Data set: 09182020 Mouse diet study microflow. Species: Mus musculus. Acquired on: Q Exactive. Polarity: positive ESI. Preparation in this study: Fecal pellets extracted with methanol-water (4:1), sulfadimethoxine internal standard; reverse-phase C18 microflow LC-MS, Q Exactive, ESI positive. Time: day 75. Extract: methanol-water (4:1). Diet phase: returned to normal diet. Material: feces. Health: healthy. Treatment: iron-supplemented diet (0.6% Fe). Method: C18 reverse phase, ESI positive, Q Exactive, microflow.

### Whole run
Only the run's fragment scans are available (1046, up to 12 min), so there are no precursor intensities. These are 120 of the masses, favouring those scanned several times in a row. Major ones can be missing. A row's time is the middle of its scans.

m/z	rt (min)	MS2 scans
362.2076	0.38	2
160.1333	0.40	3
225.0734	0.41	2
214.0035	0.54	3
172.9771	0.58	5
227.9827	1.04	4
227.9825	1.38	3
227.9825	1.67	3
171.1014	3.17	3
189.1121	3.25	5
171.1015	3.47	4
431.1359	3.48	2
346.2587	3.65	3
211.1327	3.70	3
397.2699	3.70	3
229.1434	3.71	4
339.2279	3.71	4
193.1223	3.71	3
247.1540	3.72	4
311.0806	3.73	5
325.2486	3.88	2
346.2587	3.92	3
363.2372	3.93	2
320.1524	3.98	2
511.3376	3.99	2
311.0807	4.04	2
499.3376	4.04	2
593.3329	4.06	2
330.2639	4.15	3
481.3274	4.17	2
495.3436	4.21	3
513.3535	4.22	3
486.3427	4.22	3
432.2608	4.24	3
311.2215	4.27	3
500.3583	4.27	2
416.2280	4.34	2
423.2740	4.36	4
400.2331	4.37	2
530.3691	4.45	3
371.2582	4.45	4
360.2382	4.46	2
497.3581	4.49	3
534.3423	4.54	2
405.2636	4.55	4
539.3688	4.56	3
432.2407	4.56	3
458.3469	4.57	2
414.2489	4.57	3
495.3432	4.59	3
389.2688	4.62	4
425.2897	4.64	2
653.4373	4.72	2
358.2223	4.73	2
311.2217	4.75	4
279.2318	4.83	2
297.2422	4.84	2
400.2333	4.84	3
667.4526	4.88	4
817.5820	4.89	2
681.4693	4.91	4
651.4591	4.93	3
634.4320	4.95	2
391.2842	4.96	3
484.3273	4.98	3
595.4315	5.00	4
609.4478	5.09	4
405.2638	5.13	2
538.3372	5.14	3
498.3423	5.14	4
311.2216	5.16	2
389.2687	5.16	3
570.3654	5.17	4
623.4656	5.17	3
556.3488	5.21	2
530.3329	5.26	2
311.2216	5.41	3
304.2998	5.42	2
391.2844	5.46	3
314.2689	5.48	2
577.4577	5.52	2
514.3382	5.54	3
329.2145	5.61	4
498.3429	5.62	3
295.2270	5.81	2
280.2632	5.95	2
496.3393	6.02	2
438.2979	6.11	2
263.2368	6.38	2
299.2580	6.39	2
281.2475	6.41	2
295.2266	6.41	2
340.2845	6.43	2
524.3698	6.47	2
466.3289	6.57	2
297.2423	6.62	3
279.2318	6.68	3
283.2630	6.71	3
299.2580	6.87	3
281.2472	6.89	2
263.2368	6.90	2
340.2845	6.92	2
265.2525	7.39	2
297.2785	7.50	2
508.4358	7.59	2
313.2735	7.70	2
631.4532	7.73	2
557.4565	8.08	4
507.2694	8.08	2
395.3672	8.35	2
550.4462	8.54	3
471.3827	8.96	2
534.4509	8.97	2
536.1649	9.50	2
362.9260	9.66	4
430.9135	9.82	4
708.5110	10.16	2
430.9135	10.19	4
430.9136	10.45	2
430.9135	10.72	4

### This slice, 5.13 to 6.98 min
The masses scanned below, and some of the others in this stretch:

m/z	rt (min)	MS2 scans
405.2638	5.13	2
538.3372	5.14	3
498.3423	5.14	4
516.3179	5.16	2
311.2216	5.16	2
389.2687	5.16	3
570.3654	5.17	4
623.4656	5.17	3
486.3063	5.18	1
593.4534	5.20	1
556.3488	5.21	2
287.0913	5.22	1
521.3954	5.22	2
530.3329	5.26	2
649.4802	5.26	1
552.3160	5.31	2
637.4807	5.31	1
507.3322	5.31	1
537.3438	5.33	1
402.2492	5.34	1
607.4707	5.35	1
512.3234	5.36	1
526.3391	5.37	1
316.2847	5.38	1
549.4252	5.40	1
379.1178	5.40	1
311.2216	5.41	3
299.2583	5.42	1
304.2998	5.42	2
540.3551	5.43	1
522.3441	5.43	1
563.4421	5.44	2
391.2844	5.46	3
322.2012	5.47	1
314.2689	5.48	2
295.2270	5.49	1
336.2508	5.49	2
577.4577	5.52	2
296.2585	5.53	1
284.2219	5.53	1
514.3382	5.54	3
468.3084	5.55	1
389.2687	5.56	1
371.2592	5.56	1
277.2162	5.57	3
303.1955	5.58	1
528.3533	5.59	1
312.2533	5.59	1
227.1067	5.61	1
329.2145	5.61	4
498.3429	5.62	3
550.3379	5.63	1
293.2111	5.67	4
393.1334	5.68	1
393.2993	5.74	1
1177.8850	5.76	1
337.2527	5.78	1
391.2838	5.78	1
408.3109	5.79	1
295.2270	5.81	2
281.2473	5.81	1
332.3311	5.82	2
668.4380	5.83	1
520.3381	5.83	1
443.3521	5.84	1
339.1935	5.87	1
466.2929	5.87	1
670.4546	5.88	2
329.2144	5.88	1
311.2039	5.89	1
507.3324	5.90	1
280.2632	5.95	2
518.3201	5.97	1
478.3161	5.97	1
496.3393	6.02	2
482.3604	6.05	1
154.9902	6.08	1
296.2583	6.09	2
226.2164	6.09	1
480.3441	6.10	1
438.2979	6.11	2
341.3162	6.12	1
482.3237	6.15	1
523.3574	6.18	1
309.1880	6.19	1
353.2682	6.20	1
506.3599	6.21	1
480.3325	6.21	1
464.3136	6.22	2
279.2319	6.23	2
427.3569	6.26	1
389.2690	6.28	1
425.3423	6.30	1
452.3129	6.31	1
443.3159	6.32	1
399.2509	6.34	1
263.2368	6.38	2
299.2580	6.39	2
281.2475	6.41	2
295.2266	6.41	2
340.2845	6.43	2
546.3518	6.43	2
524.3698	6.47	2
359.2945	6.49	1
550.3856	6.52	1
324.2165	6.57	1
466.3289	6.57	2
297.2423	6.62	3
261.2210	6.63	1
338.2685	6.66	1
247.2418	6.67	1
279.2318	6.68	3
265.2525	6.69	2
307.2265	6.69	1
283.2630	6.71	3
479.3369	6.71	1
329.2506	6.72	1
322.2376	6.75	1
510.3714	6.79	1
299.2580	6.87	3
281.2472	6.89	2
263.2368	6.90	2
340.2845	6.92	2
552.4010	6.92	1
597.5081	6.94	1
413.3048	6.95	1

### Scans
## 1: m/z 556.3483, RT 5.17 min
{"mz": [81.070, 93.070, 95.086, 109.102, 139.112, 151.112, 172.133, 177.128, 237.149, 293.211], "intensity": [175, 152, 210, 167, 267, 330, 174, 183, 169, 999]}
Best ion formula, uncertain: C29H50NO9+. This ion alone may not settle the call. Estimated probability 0.65.
Annotated peaks: 81.070 = C6H9+ | 93.070 = C7H9+ | 95.086 = C7H11+ | 109.102 = C8H13+ | 139.112 = C9H15O+ | 151.112 = C10H15O+ | 172.133 = C9H18NO2+ | 177.128 = C12H17O+ | 237.149 = C14H21O3+ | 293.211 = C18H29O3+

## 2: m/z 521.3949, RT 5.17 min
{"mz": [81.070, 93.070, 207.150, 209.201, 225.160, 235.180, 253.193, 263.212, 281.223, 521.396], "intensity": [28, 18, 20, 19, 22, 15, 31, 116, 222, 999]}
Candidate ion formulas, none certain: C30H53N2O5+ 0.82. Under C30H53N2O5+: assigned ions: 281.223 C16H29N2O2+, 263.212 C16H27N2O+, 253.193 C14H25N2O2+, 235.180 C14H23N2O+, 225.160 C12H21N2O2+, 209.201 C13H25N2+, 207.150 C12H19N2O+, 93.070 C7H9+, 81.070 C6H9+. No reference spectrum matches.

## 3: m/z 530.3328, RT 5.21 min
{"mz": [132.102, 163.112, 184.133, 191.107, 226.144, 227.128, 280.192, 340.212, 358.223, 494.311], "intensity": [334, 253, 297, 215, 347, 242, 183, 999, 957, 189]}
C27H48NO9+; most likely C27H47NO9 as [M+H]+. No structure assigned. Estimated probability 0.97.
Annotated peaks: 132.102 = C6H14NO2+ | 163.112 = C11H15O+ | 184.133 = C10H18NO2+ | 191.107 = C12H15O2+ | 226.144 = C12H20NO3+ | 227.128 = C12H19O4+ | 280.192 = C16H26NO3+ | 340.212 = C18H30NO5+ | 358.223 = C18H32NO6+

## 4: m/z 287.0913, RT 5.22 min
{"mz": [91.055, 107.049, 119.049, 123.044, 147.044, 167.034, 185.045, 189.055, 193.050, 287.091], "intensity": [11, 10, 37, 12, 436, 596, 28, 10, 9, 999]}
[M+H]+, C16H14O5, c1(C2CC(=O)c3c(O)cc(OC)cc3O2)ccc(O)cc1, Sakuranetin [level 2]. Compound class: Phenylpropanoids and polyketides > Flavonoids.
Annotated peaks: 119.049 = C8H7O+ | 147.044 = C9H7O2+ | 167.034 = C8H7O4+ | 189.055 = C11H9O3+ (loss of C5H6O2) | 193.050 = C10H9O4+ from *C1CC(=O)c2c(O)cc(OC)cc2O1 | 287.091 = C16H15O5+ (precursor)

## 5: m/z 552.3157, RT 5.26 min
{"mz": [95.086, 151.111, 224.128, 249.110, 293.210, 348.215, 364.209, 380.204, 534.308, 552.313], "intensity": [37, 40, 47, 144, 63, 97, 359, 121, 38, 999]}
Comes out with scan 3, and together they fit one molecule, C27H47NO9, as [M+H]+ there and [M+Na]+ here. Going by this scan only: Losses from the precursor: H2O to 534.308. Small ions: 95.086 C7H11+. Formula: undetermined. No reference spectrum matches.

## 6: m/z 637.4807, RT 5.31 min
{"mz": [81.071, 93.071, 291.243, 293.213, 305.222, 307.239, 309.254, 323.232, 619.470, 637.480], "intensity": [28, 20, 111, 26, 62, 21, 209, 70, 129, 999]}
Small ions: 93.071 C7H9+, 81.071 C6H9+. Formula: undetermined. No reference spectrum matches.

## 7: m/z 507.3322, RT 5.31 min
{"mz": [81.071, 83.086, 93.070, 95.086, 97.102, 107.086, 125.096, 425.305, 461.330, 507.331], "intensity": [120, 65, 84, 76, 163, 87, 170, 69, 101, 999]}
Candidate ion formulas, none certain: C29H47O7+ 0.78. The first would be C29H46O7 as [M+H]+. Under C29H47O7+: assigned ions: 425.305 C28H41O3+, 125.096 C8H13O+, 107.086 C8H11+, 97.102 C7H13+, 95.086 C7H11+, 93.070 C7H9+, 83.086 C6H11+, 81.071 C6H9+. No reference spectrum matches.

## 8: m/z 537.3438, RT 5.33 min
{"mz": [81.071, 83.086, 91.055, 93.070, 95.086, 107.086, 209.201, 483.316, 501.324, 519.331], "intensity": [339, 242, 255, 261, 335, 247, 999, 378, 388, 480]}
Best ion formula, uncertain: C30H49O8+. This scan alone may not settle the call. Estimated probability 0.59.
Annotated peaks: 81.071 = C6H9+ | 83.086 = C6H11+ | 91.055 = C7H7+ | 93.070 = C7H9+ | 95.086 = C7H11+ | 107.086 = C8H11+ | 501.324 = C30H45O6+ (loss of 2 H2O) | 519.331 = C30H47O7+ (loss of H2O)

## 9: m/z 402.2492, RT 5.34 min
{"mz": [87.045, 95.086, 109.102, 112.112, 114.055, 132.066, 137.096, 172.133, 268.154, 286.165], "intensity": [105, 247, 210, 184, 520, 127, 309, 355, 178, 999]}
Small ions: 137.096 C9H13O+, 132.066 C5H10NO3+, 114.055 C5H8NO2+, 112.112 C7H14N+, 109.102 C8H13+, 95.086 C7H11+, 87.045 C4H7O2+. Candidate ion formulas, none certain: C20H36NO7+ 0.46. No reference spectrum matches.

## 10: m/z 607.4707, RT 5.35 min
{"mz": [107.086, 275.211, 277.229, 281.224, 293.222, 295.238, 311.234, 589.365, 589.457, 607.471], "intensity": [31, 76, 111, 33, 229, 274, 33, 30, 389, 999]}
Small ions: 107.086 C8H11+. Formula: undetermined. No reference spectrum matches.

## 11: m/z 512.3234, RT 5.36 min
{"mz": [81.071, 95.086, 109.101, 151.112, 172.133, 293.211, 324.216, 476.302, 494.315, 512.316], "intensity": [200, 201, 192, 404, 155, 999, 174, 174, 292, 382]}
Losses from the precursor: H2O to 494.315. Small ions: 172.133 C9H18NO2+, 151.112 C10H15O+, 109.101 C8H13+, 95.086 C7H11+, 81.071 C6H9+. Formula: undetermined. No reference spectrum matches.

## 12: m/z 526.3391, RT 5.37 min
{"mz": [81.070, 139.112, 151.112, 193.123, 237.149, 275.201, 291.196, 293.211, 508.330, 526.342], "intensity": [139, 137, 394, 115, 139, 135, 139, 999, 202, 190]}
Losses from the precursor: H2O to 508.330. Small ions: 151.112 C10H15O+, 139.112 C9H15O+, 81.070 C6H9+. Formula: undetermined. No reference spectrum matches.

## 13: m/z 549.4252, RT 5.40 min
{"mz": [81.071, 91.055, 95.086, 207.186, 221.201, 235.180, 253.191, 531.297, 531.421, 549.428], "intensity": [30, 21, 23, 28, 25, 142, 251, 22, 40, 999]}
Best ion formula, uncertain: C32H57N2O5+. Estimated probability 0.52.
Annotated peaks: 81.071 = C6H9+ | 91.055 = C7H7+ | 95.086 = C7H11+ | 207.186 = C13H23N2+ | 221.201 = C14H25N2+ | 235.180 = C14H23N2O+ | 253.191 = C14H25N2O2+ | 549.428 = C32H57N2O5+ (precursor)

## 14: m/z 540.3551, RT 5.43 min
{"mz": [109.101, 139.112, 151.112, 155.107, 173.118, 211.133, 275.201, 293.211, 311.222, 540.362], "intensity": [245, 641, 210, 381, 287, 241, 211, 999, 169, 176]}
Small ions: 173.118 C9H17O3+, 155.107 C9H15O2+, 151.112 C10H15O+, 139.112 C9H15O+, 109.101 C8H13+. Formula: undetermined. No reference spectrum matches.

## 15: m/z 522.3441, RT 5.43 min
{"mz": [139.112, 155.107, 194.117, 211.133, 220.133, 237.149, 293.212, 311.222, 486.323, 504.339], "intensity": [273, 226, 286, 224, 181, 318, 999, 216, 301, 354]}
Small ions: 155.107 C9H15O2+, 139.112 C9H15O+. Formula: undetermined. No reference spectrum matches.

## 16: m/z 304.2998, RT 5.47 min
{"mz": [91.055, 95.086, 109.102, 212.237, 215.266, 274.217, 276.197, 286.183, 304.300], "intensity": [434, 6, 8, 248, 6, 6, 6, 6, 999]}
[M]+ of C21H38N: Benzododecinium, CCCCCCCCCCCC[N+](C)(C)Cc1ccccc1, or an isomer much like it. Estimated probability 0.97. Class: Benzene and substituted derivatives.
Annotated peaks: 91.055 = C7H7+ | 212.237 = C14H30N+ (loss of C7H8) | 304.300 = C21H38N+ (precursor)

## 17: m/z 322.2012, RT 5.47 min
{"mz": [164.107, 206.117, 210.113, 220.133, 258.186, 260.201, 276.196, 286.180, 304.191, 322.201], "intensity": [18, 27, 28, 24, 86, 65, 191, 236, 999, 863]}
C18H28NO4+; most likely C18H27NO4 as [M+H]+. No structure assigned. Estimated probability 0.99.
Annotated peaks: 258.186 = C17H24NO+ (loss of CH2O2 + H2O) | 260.201 = C17H26NO+ (loss of CH2O3) | 276.196 = C17H26NO2+ (loss of CH2O2) | 286.180 = C18H24NO2+ (loss of 2 H2O) | 304.191 = C18H26NO3+ (loss of H2O) | 322.201 = C18H28NO4+ (precursor)

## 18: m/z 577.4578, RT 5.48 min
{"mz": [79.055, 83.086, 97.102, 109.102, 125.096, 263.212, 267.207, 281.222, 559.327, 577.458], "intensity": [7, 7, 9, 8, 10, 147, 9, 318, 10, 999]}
Candidate ion formulas, none certain: C34H61N2O5+ 0.74. Under C34H61N2O5+: peaks explained: 281.222 C16H29N2O2+, 263.212 C16H27N2O+. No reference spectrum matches.

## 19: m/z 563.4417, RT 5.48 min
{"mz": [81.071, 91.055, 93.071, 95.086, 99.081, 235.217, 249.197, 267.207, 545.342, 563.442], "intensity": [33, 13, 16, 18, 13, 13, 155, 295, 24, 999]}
Formula C33H58N2O5 ([M+H]+), rings plus double bonds: 6. No structure assigned.
Annotated peaks: 81.071 = C6H9+ | 91.055 = C7H7+ | 93.071 = C7H9+ | 95.086 = C7H11+ | 99.081 = C6H11O+ | 235.217 = C15H27N2+ | 249.197 = C15H25N2O+ | 267.207 = C15H27N2O2+ | 563.442 = C33H59N2O5+ (precursor)

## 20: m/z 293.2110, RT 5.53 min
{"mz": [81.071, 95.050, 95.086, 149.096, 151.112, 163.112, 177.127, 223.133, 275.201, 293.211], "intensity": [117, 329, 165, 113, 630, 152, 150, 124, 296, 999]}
Ion formula C18H29O3+; adduct and structure open. Estimated probability 1.00.
Annotated peaks: 81.071 = C6H9+ | 95.050 = C6H7O+ | 95.086 = C7H11+ | 149.096 = C10H13O+ | 151.112 = C10H15O+ | 163.112 = C11H15O+ | 177.127 = C12H17O+ | 223.133 = C13H19O3+ (loss of C5H10) | 275.201 = C18H27O2+ (loss of H2O) | 293.211 = C18H29O3+ (precursor)

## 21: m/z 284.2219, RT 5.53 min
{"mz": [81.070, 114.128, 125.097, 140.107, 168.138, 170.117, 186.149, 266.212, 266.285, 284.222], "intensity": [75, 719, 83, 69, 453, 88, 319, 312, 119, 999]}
Ion formula C16H30NO3+; adduct and structure open. Estimated probability 0.99.
Annotated peaks: 81.070 = C6H9+ | 114.128 = C7H16N+ | 125.097 = C8H13O+ | 140.107 = C8H14NO+ | 168.138 = C10H18NO+ | 170.117 = C9H16NO2+ | 186.149 = C10H20NO2+ (loss of C6H10O) | 266.212 = C16H28NO2+ (loss of H2O) | 284.222 = C16H30NO3+ (precursor)

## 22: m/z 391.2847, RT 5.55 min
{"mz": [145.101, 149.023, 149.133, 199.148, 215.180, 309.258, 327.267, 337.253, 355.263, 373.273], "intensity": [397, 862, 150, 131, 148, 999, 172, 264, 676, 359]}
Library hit: 12-Ketolithocholic acid; C24H38O4; [M+H]+; CC(CCC(=O)O)C1CCC2C3CCC4CC(O)CCC4(C)C3CC(=O)C12C. Class: Steroids and steroid derivatives.
Annotated peaks: 145.101 = C11H13+ | 149.023 = C8H5O3+ | 149.133 = C11H17+ | 199.148 = C15H19+ | 215.180 = C16H23+ | 309.258 = C23H33+ | 337.253 = C24H33O+ (loss of 3 H2O)

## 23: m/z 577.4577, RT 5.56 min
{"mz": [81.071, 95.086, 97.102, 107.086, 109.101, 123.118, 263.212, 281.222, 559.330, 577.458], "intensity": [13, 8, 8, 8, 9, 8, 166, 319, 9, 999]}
Best formula C34H60N2O5 as [M+H]+; not identified further.
Annotated peaks: 81.071 = C6H9+ | 263.212 = C16H27N2O+ | 281.222 = C16H29N2O2+ | 577.458 = C34H61N2O5+ (precursor)

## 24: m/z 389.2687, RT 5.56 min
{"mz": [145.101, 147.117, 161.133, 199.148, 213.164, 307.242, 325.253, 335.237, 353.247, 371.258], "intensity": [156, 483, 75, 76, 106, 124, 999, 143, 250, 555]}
Ion formula C24H37O4+; adduct and structure open. Estimated probability 1.00. Class: Steroids and steroid derivatives.
Annotated peaks: 145.101 = C11H13+ | 147.117 = C11H15+ | 161.133 = C12H17+ | 199.148 = C15H19+ | 213.164 = C16H21+ | 307.242 = C23H31+ | 325.253 = C23H33O+ (loss of CH2O2 + H2O) | 335.237 = C24H31O+ (loss of 3 H2O) | 353.247 = C24H33O2+ (loss of 2 H2O) | 371.258 = C24H35O3+ (loss of H2O)

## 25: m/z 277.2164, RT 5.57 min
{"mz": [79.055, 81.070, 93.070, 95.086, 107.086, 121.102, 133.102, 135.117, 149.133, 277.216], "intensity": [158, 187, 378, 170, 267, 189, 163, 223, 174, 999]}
Ion formula C18H29O2+; adduct and structure open. May be an in-source fragment. Estimated probability 1.00.
Annotated peaks: 79.055 = C6H7+ | 81.070 = C6H9+ | 93.070 = C7H9+ | 95.086 = C7H11+ | 107.086 = C8H11+ | 135.117 = C10H15+ | 149.133 = C11H17+ | 277.216 = C18H29O2+ (precursor)

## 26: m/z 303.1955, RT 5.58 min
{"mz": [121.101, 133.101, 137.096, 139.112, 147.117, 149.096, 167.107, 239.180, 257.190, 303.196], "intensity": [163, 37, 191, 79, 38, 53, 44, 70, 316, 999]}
C19H27O3+; most likely C19H26O3 as [M+H]+. No structure assigned. Estimated probability 0.81. Class: Prenol lipids.
Annotated peaks: 137.096 = C9H13O+ | 139.112 = C9H15O+ | 147.117 = C11H15+ | 149.096 = C10H13O+ | 167.107 = C10H15O2+ | 239.180 = C18H23+ (loss of CH2O2 + H2O) | 257.190 = C18H25O+ (loss of CH2O2) | 303.196 = C19H27O3+ (precursor)
Possible structures for C19H26O3 [M+H]+ (probability): 14% CC1(C(=O)O)CCCC2(C)C3=CCC4CC3(CCC12)CC4=O | 10% CC12CCCC3(COC1=O)C1CCC4CC1(CCC23)CC4=O | 5% CC12CCCC3(OC1=O)C2CCC12CC(=O)C(CCC13C)C2 | 71% none of these

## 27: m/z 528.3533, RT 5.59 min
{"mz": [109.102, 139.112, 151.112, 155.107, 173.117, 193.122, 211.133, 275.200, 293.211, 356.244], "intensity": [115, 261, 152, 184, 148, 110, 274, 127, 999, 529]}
Candidate ion formulas, none certain: C28H50NO8+ 0.82. Under C28H50NO8+: assigned product ions: 356.244 C19H34NO5+, 293.211 C18H29O3+, 211.133 C12H19O3+, 193.122 C12H17O2+, 173.117 C9H17O3+, 155.107 C9H15O2+, 151.112 C10H15O+, 139.112 C9H15O+, 109.102 C8H13+. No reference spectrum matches.

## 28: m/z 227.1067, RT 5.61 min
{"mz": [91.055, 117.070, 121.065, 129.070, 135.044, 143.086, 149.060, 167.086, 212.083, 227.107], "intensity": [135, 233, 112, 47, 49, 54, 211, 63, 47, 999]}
Ion formula C15H15O2+; adduct and structure open. Estimated probability 1.00. Class: Stilbenes.
Annotated peaks: 91.055 = C7H7+ | 117.070 = C9H9+ | 121.065 = C8H9O+ | 129.070 = C10H9+ (loss of C5H6O2) | 135.044 = C8H7O2+ (loss of C7H8) | 143.086 = C11H11+ (loss of C4H4O2) | 149.060 = C9H9O2+ (loss of C6H6) | 167.086 = C13H11+ (loss of C2H4O2) | 212.083 = C14H12O2+• | 227.107 = C15H15O2+ (precursor)

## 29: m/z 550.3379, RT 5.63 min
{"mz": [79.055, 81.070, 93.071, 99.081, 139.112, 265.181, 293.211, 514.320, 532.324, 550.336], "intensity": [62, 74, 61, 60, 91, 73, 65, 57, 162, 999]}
Small ions: 139.112 C9H15O+, 99.081 C6H11O+, 93.071 C7H9+, 81.070 C6H9+, 79.055 C6H7+. Formula: undetermined. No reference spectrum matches.

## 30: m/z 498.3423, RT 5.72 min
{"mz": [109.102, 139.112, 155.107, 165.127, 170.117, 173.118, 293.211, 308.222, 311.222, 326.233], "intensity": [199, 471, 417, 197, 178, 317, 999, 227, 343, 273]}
Best ion formula, uncertain: C27H48NO7+. Estimated probability 0.89.
Annotated peaks: 109.102 = C8H13+ | 139.112 = C9H15O+ | 155.107 = C9H15O2+ | 165.127 = C11H17O+ | 170.117 = C9H16NO2+ | 173.118 = C9H17O3+ | 293.211 = C18H29O3+ | 308.222 = C18H30NO3+ | 311.222 = C18H31O4+ | 326.233 = C18H32NO4+

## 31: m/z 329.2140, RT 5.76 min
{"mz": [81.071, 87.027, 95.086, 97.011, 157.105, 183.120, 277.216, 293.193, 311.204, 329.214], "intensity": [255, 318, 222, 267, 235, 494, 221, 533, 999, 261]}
Ion formula C18H33O3S+; adduct and structure open. Estimated probability 0.91.
Annotated peaks: 81.071 = C6H9+ | 87.027 = C4H7S+ | 95.086 = C7H11+ | 97.011 = C5H5S+ | 157.105 = C9H17S+ | 183.120 = C11H19S+ | 277.216 = C18H29O2+ | 311.204 = C18H31O2S+ (loss of H2O) | 329.214 = C18H33O3S+ (precursor)

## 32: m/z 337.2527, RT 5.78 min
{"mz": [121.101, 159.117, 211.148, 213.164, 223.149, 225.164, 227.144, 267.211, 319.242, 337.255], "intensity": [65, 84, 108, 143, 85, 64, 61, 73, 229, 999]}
Ion formula C24H33O+; adduct and structure open. Estimated probability 0.99.
Annotated peaks: 159.117 = C12H15+ | 211.148 = C16H19+ | 213.164 = C16H21+ | 223.149 = C17H19+ | 225.164 = C17H21+ | 227.144 = C16H19O+ | 267.211 = C20H27+ (loss of C4H6O) | 319.242 = C24H31+ (loss of H2O) | 337.255 = C24H33O+ (precursor)

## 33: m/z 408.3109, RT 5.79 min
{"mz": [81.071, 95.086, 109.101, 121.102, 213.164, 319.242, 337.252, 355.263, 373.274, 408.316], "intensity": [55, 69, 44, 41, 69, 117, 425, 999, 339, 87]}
Ion formula C24H42NO4+; adduct and structure open. Estimated probability 1.00. Class: Steroids and steroid derivatives.
Annotated peaks: 81.071 = C6H9+ | 95.086 = C7H11+ | 109.101 = C8H13+ | 213.164 = C16H21+ | 319.242 = C24H31+ | 337.252 = C24H33O+ | 355.263 = C24H35O2+ (loss of 2 H2O + NH3) | 373.274 = C24H37O3+ (loss of H2O + NH3) | 408.316 = C24H42NO4+ (precursor)

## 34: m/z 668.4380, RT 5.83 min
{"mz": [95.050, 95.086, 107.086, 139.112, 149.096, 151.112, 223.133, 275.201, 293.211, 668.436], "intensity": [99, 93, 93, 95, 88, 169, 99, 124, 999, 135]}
Small ions: 151.112 C10H15O+, 149.096 C10H13O+, 139.112 C9H15O+, 107.086 C8H11+, 95.086 C7H11+, 95.050 C6H7O+. Formula: undetermined. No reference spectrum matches.

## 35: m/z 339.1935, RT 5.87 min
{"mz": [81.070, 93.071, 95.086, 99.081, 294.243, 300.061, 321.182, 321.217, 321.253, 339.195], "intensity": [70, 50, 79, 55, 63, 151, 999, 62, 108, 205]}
C20H28NaO3+; most likely C20H28O3 as [M+Na]+. No structure assigned.

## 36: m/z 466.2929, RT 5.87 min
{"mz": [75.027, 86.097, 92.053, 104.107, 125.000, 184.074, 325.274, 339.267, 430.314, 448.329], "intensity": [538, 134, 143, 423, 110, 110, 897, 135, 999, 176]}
Ion formula C22H45NO7P+; adduct and structure open.

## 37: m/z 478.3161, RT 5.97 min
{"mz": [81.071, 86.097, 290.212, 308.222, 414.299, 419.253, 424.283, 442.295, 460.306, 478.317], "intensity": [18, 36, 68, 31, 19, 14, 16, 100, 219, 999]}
Small ions: 86.097 C5H12N+, 81.071 C6H9+. Commonly read as 86.097 (leucine or isoleucine immonium), though other structures fit. Formula: undetermined. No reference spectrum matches.

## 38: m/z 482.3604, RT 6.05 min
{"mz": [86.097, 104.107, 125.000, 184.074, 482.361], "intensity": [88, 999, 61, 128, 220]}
Probably LPC O-16:0, C24H52NO6P, as [M+H]+. Estimated probability 0.84.
Annotated peaks: 86.097 = C5H12N+ | 104.107 = C5H14NO+ | 125.000 = C2H6O4P+ | 184.074 = C5H15NO4P+ | 482.361 = C24H53NO6P+ (precursor)

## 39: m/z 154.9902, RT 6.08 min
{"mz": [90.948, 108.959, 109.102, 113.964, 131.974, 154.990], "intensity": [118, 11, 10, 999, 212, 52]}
Likely iron adduct ion: FeC4H7N2O+. Estimated probability 0.86.

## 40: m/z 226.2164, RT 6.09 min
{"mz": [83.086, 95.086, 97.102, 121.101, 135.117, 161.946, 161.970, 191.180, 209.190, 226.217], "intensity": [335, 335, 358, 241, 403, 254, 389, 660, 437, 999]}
Tentatively the lipid FA 14:1 amide (C14H27NO, [M+H]+). Estimated probability 0.54.
Annotated peaks: 83.086 = C6H11+ | 95.086 = C7H11+ | 97.102 = C7H13+ | 191.180 = C14H23+ (loss of H2O + NH3) | 209.190 = C14H25O+ (loss of NH3) | 226.217 = C14H28NO+ (precursor)

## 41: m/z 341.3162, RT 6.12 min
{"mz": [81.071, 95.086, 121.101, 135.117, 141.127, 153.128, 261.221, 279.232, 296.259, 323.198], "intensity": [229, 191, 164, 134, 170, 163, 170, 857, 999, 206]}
Losses from the precursor: C2H7N to 296.259. Small ions: 153.128 C10H17O+, 141.127 C9H17O+, 135.117 C10H15+, 95.086 C7H11+, 81.071 C6H9+. Candidate ion formulas, none certain: C20H41N2O2+ 0.36. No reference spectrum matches.

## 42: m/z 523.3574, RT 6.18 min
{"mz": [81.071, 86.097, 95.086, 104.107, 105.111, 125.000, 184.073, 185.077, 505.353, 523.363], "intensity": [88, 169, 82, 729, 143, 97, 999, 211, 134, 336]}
Best ion formula, uncertain: C26H53NO7P+. Estimated probability 0.85. Class: Glycerophospholipids. The selected precursor is its M+1 isotope peak.

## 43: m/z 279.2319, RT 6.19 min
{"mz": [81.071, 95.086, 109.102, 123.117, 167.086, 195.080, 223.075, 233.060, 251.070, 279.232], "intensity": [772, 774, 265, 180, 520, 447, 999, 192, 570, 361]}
Ion formula C18H31O2+; adduct and structure open.

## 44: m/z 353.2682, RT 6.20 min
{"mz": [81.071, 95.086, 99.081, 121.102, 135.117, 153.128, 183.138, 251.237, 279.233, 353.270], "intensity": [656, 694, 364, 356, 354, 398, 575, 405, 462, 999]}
Tentatively the lipid MG 18:2;O (C21H38O5, [M+H-H2O]+). Estimated probability 0.55.
Annotated peaks: 81.071 = C6H9+ | 95.086 = C7H11+ | 99.081 = C6H11O+ | 135.117 = C10H15+ | 153.128 = C10H17O+ | 183.138 = C11H19O2+ | 279.233 = C18H31O2+ (loss of C3H6O2) | 353.270 = C21H37O4+ (precursor)

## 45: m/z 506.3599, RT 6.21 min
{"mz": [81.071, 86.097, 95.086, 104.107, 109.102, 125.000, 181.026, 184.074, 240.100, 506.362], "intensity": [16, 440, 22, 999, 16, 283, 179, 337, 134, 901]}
Tentatively the lipid LPC O-18:2 (C26H52NO6P, [M+H]+). Estimated probability 0.50.
Annotated peaks: 86.097 = C5H12N+ | 104.107 = C5H14NO+ | 125.000 = C2H6O4P+ | 181.026 = C5H10O5P+ | 184.074 = C5H15NO4P+ | 240.100 = C8H19NO5P+ | 506.362 = C26H53NO6P+ (precursor)

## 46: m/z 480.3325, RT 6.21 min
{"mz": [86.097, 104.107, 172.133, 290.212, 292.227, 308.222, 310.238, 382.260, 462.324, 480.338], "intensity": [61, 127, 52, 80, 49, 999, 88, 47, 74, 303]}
Best ion formula, uncertain: C27H46NO6+. Estimated probability 0.56.
Annotated peaks: 86.097 = C5H12N+ | 104.107 = C5H14NO+ | 172.133 = C9H18NO2+ | 290.212 = C18H28NO2+ | 292.227 = C18H30NO2+ | 308.222 = C18H30NO3+ | 310.238 = C18H32NO3+ | 382.260 = C21H36NO5+ (loss of C6H10O) | 462.324 = C27H44NO5+ (loss of H2O) | 480.338 = C27H46NO6+ (precursor)

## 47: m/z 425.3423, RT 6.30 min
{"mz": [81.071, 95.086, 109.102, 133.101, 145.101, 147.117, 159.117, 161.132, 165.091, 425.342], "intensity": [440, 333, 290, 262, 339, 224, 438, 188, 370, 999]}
Ion formula C29H45O2+; adduct and structure open. Estimated probability 1.00. Class: Steroids and steroid derivatives.
Annotated peaks: 81.071 = C6H9+ | 95.086 = C7H11+ | 109.102 = C8H13+ | 145.101 = C11H13+ | 147.117 = C11H15+ | 159.117 = C12H15+ | 161.132 = C12H17+ | 165.091 = C10H13O2+ | 425.342 = C29H45O2+ (precursor)

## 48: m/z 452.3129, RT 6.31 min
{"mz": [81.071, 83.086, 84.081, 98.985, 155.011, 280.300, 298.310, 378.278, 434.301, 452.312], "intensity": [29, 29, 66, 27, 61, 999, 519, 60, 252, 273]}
[M+H]+ of LPE O-17:1, C22H46NO6P. Estimated probability 0.95.
Annotated peaks: 84.081 = C5H10N+ | 155.011 = C3H8O5P+ | 280.300 = C19H38N+ | 298.310 = C19H40NO+ | 378.278 = C19H41NO4P+ (loss of C3H6O2) | 452.312 = C22H47NO6P+ (precursor)

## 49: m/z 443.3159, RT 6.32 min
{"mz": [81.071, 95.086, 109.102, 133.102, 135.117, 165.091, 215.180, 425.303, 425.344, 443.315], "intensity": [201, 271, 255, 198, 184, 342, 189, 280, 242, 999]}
Best ion formula, uncertain: C28H43O4+. Estimated probability 0.60.
Annotated peaks: 81.071 = C6H9+ | 95.086 = C7H11+ | 109.102 = C8H13+ | 135.117 = C10H15+ | 165.091 = C10H13O2+ | 215.180 = C16H23+ | 443.315 = C28H43O4+ (precursor)

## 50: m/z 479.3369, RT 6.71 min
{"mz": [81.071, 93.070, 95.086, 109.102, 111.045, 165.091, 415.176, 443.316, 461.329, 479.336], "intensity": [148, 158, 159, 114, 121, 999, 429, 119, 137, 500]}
Losses from the precursor: H2O to 461.329. Small ions: 111.045 C6H7O2+, 109.102 C8H13+, 95.086 C7H11+, 93.070 C7H9+, 81.071 C6H9+. Formula: undetermined. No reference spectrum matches.

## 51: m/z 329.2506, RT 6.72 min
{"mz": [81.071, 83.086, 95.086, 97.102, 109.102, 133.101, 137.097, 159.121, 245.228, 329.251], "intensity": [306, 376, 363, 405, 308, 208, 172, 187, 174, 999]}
Small ions: 109.102 C8H13+, 97.102 C7H13+, 95.086 C7H11+, 83.086 C6H11+, 81.071 C6H9+. Candidate ion formulas, none certain: C19H37O2S+ 0.42. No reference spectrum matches.

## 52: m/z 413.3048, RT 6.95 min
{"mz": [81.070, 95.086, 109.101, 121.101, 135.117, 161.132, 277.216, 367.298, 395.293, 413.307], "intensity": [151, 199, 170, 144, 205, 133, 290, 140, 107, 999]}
C27H41O3+; most likely C27H40O3 as [M+H]+. No structure assigned. Estimated probability 0.91. Class: Steroids and steroid derivatives.
Annotated peaks: 81.070 = C6H9+ | 95.086 = C7H11+ | 109.101 = C8H13+ | 135.117 = C10H15+ | 161.132 = C12H17+ | 413.307 = C27H41O3+ (precursor)
Possible structures for C27H40O3 [M+H]+ (probability): 15% CC(CCCC(C)C1CCC2C3C=CC4=CC(=O)CCC4(C)C3CCC12C)C(=O)O (in silico) | 4% COC(=O)CCCCC(C)C1CCC2C3C=CC4=CC(=O)CCC4(C)C3CCC12C | 81% none of these

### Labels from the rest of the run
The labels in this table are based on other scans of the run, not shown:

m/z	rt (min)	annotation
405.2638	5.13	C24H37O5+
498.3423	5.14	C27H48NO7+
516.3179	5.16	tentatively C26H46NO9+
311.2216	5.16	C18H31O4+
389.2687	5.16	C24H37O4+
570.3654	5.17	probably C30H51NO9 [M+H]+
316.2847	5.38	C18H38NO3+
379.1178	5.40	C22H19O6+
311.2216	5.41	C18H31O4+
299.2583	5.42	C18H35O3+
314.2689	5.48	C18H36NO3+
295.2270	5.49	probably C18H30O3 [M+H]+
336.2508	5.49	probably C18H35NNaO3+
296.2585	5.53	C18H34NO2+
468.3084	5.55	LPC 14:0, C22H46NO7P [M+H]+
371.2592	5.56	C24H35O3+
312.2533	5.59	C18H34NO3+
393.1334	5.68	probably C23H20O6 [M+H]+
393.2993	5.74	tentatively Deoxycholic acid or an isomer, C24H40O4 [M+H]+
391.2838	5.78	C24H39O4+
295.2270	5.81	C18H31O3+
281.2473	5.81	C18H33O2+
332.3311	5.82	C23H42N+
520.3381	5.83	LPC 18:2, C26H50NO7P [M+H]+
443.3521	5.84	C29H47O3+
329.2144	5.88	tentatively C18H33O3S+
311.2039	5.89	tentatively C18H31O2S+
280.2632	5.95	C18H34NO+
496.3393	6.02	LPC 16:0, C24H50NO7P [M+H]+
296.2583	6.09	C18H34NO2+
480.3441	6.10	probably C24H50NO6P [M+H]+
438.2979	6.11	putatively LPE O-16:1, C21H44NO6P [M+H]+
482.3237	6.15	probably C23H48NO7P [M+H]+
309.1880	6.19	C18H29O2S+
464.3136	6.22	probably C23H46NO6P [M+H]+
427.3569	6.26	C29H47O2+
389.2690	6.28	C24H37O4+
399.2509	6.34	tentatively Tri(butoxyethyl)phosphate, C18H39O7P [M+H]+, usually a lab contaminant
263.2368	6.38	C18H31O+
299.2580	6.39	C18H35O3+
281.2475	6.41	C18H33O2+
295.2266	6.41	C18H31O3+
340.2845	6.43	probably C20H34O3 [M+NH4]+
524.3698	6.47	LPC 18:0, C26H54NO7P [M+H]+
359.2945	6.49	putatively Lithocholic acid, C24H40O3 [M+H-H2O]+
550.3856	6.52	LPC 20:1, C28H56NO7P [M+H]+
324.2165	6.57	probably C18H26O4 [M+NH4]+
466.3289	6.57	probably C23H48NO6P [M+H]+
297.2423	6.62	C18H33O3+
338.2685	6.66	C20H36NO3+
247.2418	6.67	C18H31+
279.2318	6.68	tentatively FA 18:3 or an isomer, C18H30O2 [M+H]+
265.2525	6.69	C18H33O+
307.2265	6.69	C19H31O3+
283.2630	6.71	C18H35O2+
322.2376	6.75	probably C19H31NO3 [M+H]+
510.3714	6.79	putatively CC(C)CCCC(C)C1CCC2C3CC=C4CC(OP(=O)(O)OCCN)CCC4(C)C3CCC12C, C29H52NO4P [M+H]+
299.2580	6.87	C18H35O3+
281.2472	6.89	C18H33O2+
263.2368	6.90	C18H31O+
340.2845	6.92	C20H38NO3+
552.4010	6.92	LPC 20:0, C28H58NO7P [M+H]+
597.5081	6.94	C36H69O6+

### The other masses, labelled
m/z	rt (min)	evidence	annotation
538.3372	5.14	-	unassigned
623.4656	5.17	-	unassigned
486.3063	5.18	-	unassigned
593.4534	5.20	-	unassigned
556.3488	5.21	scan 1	tentatively C29H50NO9+
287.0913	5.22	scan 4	putatively Sakuranetin, C16H14O5 [M+H]+
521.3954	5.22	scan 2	unassigned
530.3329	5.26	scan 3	probably C27H47NO9 [M+H]+
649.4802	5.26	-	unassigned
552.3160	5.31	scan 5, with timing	probably [M+Na]+ of the molecule that gives 530.3329 (C27H47NO9)
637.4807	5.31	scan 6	unassigned
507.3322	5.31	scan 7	unassigned
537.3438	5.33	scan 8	tentatively C30H49O8+
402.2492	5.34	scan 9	unassigned
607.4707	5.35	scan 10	unassigned
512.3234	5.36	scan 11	unassigned
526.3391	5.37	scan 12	unassigned
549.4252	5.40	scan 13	tentatively C32H57N2O5+
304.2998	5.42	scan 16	Benzododecinium or an isomer, C21H38N [M]+, usually a lab contaminant
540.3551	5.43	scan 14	unassigned
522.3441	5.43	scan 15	unassigned
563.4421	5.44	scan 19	probably C33H58N2O5 [M+H]+
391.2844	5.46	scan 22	putatively 12-Ketolithocholic acid, C24H38O4 [M+H]+
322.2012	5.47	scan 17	probably C18H27NO4 [M+H]+
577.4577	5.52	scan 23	probably C34H60N2O5 [M+H]+
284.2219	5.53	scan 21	C16H30NO3+
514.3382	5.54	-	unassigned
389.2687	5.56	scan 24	C24H37O4+
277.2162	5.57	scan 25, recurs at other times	C18H29O2+ (perhaps background, or a peak's tail)
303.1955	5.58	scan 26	probably C19H26O3 [M+H]+
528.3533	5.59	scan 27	unassigned
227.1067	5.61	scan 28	C15H15O2+
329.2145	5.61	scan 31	C18H33O3S+
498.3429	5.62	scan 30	tentatively C27H48NO7+
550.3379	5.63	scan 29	unassigned
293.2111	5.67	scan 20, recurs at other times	C18H29O3+ (perhaps background, or a peak's tail)
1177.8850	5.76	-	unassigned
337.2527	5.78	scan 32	C24H33O+
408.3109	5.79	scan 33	C24H42NO4+
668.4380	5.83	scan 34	unassigned
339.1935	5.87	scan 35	probably C20H28O3 [M+Na]+
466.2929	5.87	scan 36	probably C22H45NO7P+
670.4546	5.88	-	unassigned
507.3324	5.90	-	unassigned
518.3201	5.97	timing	probably [M+Na]+ of the molecule that gives 496.3393 (LPC 16:0)
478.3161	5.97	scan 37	unassigned
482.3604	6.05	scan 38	likely LPC O-16:0, C24H52NO6P [M+H]+
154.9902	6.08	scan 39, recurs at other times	probably an iron adduct ion (perhaps background, or a peak's tail)
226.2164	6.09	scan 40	tentatively FA 14:1 amide, C14H27NO [M+H]+
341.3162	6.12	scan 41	unassigned
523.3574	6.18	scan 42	perhaps an isotope peak of C26H53NO7P+
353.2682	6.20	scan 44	tentatively MG 18:2;O, C21H38O5 [M+H-H2O]+
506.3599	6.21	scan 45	tentatively LPC O-18:2, C26H52NO6P [M+H]+
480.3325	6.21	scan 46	tentatively C27H46NO6+
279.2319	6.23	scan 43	probably C18H31O2+
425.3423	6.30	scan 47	C29H45O2+
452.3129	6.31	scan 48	LPE O-17:1, C22H46NO6P [M+H]+
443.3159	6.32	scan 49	tentatively C28H43O4+
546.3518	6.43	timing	probably [M+Na]+ of the molecule that gives 524.3698 (LPC 18:0)
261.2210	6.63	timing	probably [M+H-H2O]+ of the molecule that gives 279.2318 (tentatively FA 18:3 or an isomer)
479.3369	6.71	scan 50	unassigned
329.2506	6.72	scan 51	unassigned
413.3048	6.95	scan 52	probably C27H40O3 [M+H]+

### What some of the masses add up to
- At 5.26 min, 2 masses probably come from one molecule, C27H47NO9: 530.3329 [M+H]+ and 552.3160 [M+Na]+.
- At 6.02 min, 2 masses probably come from one molecule, LPC 16:0 (C24H50NO7P): 496.3393 [M+H]+ and 518.3201 [M+Na]+.
- At 6.47 min, 2 masses probably come from one molecule, LPC 18:0 (C26H54NO7P): 524.3698 [M+H]+ and 546.3518 [M+Na]+.
- At 6.68 min, 2 masses probably come from one molecule, tentatively FA 18:3 or an isomer (C18H30O2): 279.2318 [M+H]+ and 261.2210 [M+H-H2O]+.